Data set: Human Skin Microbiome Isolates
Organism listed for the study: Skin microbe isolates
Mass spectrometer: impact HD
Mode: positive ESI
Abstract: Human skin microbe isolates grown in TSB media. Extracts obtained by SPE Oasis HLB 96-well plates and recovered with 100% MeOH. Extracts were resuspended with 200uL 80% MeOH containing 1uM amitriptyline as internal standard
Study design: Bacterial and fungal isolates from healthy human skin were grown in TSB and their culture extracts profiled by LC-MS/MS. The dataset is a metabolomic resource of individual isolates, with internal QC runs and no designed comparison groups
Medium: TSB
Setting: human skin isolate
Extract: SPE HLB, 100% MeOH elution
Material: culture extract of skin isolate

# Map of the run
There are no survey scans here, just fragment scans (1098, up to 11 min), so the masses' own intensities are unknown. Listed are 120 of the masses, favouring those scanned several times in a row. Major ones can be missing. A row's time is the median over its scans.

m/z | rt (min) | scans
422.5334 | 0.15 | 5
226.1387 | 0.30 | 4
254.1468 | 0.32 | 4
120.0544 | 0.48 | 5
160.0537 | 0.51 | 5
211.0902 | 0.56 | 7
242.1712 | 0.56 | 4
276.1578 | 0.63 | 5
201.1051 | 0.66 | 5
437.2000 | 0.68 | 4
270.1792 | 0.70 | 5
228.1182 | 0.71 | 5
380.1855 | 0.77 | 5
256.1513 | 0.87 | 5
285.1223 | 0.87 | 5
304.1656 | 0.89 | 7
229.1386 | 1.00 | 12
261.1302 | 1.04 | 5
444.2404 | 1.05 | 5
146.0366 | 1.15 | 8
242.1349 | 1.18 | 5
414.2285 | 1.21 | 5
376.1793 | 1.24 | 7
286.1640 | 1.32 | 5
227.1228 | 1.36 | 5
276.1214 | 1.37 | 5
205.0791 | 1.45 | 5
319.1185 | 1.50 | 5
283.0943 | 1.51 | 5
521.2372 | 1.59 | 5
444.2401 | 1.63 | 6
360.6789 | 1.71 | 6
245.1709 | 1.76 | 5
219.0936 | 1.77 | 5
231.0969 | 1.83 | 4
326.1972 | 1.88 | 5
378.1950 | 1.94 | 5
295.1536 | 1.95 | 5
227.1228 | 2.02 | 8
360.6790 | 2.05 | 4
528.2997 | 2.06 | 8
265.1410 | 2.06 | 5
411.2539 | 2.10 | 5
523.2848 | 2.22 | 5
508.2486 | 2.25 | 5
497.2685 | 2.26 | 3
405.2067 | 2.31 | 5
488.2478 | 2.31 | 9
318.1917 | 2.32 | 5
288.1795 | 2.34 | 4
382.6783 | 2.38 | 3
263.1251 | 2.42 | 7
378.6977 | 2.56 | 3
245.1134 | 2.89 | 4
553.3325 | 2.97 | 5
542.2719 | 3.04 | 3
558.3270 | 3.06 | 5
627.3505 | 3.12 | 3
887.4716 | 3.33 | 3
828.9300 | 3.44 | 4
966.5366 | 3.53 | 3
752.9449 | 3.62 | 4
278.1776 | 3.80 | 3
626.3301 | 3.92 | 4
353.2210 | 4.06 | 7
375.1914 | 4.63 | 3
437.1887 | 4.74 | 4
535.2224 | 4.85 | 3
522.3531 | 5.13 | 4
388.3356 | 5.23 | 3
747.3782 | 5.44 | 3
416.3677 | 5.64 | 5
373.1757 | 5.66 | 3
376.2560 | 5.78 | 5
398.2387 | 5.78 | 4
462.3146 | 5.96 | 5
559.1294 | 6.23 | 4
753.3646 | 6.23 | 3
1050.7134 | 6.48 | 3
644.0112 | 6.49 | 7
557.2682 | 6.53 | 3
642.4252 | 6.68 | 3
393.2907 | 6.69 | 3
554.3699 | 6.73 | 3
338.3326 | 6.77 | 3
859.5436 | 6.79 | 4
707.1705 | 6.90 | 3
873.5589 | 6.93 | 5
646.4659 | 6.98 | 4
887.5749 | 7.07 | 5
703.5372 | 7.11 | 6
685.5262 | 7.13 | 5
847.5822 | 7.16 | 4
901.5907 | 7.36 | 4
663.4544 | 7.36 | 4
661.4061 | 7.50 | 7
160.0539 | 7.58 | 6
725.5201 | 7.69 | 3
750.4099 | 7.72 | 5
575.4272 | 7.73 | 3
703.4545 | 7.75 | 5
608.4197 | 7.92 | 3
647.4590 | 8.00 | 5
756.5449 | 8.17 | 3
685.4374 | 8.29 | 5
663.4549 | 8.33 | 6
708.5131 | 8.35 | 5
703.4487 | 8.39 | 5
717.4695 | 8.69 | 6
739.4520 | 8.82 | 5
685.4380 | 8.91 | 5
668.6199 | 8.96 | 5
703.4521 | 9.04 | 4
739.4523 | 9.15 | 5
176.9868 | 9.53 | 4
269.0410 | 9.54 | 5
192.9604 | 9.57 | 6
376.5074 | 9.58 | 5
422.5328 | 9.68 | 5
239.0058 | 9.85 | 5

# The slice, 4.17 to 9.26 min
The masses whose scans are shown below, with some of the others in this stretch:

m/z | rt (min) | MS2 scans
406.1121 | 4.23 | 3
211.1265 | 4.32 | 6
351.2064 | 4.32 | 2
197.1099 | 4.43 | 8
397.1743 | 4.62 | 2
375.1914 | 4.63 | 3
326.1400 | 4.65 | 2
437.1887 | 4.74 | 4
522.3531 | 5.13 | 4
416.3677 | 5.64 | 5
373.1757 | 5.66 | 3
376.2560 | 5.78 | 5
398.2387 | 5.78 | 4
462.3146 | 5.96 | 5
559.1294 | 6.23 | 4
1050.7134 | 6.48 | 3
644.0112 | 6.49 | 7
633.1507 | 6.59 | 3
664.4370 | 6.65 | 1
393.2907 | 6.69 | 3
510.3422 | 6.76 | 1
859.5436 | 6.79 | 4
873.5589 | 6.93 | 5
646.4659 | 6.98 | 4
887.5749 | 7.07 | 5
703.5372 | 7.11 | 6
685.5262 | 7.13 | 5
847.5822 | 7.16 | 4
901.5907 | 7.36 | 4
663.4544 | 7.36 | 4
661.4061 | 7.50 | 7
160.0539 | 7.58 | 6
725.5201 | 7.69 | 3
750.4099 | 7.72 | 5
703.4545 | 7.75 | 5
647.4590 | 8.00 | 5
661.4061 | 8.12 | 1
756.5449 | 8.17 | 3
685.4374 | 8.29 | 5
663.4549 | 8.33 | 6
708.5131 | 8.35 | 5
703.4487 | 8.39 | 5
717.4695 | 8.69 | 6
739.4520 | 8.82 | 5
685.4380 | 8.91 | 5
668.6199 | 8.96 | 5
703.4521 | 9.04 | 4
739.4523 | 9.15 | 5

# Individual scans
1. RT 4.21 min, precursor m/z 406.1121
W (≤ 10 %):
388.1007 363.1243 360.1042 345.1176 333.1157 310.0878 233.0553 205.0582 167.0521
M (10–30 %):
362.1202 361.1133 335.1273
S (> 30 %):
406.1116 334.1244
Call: Formula: undetermined. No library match.

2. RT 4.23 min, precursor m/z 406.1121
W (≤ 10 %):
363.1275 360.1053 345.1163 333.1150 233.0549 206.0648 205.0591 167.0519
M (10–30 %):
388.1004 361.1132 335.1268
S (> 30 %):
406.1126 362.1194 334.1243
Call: Neutral losses: H2O to 388.1004. Formula: undetermined. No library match.

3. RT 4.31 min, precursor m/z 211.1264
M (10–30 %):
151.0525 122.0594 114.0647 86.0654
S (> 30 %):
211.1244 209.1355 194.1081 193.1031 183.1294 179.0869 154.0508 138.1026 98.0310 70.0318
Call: Formula: undetermined. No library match.

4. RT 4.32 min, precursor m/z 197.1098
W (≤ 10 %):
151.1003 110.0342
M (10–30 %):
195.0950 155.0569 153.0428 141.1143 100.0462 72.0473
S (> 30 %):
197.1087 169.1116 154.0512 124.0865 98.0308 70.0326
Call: Formula: undetermined. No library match.

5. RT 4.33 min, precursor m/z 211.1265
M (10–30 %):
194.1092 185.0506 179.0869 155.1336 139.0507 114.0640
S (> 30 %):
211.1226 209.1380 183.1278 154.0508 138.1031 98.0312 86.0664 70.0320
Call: Formula: undetermined. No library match.

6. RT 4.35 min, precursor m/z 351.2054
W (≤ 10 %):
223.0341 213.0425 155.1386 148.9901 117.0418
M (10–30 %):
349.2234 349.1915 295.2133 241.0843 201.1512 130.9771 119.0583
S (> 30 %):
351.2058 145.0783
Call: Formula: undetermined. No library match.

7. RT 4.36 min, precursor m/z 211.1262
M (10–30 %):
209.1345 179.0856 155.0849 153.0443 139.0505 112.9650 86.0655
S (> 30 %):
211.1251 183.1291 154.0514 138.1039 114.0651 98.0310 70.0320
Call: Formula: undetermined. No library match.

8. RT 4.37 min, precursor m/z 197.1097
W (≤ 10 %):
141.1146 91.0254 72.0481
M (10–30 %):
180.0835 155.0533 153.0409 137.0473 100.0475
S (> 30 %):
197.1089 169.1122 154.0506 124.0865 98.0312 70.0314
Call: Neutral losses: NH3 to 180.0835. Formula: undetermined. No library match.

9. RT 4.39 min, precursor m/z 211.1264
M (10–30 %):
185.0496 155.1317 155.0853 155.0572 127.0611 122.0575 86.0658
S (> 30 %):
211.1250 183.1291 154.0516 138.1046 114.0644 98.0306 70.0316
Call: Formula: undetermined. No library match.

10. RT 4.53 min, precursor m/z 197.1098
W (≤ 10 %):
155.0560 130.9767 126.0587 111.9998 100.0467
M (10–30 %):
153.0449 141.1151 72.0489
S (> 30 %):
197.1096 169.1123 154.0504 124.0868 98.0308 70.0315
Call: Formula: undetermined. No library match.

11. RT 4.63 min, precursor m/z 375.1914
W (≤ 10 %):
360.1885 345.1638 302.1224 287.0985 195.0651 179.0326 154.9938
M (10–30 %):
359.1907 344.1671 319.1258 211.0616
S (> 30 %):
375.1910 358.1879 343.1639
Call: Tentative composition C20H27N2O5+. This ion alone may not settle the call.

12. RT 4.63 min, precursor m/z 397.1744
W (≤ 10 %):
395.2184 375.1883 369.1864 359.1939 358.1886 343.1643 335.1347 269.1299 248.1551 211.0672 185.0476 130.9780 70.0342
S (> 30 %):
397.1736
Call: Tentative composition C20H26N2NaO5+. A better scan would help confirm this.

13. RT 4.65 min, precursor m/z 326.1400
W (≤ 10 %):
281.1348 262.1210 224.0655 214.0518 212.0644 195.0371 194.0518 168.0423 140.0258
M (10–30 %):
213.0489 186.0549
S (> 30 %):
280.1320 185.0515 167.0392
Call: Tentative composition C19H20NO4+. Some main peaks are unassigned, so the spectrum may be mixed.

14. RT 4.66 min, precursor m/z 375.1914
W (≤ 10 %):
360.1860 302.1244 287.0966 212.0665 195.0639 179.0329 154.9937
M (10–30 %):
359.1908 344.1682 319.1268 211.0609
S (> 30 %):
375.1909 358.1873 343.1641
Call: Tentative composition C20H27N2O5+. This ion alone may not settle the call.

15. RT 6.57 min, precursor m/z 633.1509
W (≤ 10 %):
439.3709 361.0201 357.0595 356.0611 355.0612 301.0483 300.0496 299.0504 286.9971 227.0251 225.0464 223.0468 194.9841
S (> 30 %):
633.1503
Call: Formula: undetermined. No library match.

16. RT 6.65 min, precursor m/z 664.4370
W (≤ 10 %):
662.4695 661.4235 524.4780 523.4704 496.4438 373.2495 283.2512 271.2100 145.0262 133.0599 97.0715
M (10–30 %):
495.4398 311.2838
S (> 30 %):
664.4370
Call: Tentative composition C44H58NO4+. The call may need more than this one scan.

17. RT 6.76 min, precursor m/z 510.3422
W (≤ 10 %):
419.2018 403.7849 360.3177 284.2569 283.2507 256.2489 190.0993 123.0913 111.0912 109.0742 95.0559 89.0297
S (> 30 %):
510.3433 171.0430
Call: Low-mass fragments fit 123.0913 C7H11N2+, 111.0912 C6H11N2+. Formula: undetermined. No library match.

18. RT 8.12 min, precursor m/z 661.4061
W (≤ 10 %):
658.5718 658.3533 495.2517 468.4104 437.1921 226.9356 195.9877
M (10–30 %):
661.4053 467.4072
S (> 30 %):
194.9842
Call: Ranked ion formulas (unconfirmed): C32H63NaO10P+ 0.59. If right, neutral C32H63O10P, [M+Na]+. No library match.

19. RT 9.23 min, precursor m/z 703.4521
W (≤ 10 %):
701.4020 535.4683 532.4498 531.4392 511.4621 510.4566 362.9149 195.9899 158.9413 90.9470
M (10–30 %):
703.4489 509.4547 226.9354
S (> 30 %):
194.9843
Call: Ranked ion formulas (unconfirmed): C35H69NaO10P+ 0.09. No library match.

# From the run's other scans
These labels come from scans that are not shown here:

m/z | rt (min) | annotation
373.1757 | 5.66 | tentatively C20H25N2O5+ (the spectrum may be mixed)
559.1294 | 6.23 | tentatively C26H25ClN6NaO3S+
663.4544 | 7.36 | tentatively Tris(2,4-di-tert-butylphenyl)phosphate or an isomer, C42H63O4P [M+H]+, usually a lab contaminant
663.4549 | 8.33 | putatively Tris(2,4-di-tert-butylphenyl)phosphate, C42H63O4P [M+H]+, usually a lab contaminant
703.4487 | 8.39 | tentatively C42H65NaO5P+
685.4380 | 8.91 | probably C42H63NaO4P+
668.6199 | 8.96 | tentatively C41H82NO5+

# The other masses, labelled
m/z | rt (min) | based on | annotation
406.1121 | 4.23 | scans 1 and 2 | unknown
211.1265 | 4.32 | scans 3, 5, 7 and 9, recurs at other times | unknown (perhaps background, or a peak's tail)
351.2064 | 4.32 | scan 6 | unknown
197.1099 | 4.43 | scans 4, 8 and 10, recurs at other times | unknown (perhaps background, or a peak's tail)
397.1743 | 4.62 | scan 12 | tentatively C20H26N2NaO5+
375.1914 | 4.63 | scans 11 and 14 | tentatively C20H27N2O5+
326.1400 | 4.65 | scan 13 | tentatively C19H20NO4+ (the spectrum may be mixed)
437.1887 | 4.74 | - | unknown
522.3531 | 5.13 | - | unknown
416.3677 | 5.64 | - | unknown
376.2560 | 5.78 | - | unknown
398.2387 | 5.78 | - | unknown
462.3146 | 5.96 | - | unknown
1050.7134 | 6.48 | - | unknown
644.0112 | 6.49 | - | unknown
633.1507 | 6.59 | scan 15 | unknown
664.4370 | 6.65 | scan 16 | tentatively C44H58NO4+
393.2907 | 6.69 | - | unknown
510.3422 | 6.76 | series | probably a PEG-type polymer or detergent, in a series 44.026 Da apart in neutral mass
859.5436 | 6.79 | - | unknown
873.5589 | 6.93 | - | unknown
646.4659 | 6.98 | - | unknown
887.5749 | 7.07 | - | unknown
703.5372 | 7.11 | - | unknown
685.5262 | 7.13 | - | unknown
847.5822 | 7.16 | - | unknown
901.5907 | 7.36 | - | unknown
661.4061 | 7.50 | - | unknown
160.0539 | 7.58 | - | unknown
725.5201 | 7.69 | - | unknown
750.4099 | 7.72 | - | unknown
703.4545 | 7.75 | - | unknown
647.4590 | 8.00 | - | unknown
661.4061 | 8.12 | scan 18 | unknown
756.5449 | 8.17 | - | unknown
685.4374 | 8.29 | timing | probably [M+Na]+ of the molecule that gives 663.4549 (putatively Tris(2,4-di-tert-butylphenyl)phosphate), usually a lab contaminant
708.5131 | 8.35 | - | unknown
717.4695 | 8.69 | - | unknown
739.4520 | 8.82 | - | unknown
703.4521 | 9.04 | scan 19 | unknown
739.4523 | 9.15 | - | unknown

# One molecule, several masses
- At 8.33 min, 2 masses probably come from one molecule, putatively Tris(2,4-di-tert-butylphenyl)phosphate (C42H63O4P), usually a lab contaminant: 663.4549 [M+H]+ and 685.4374 [M+Na]+.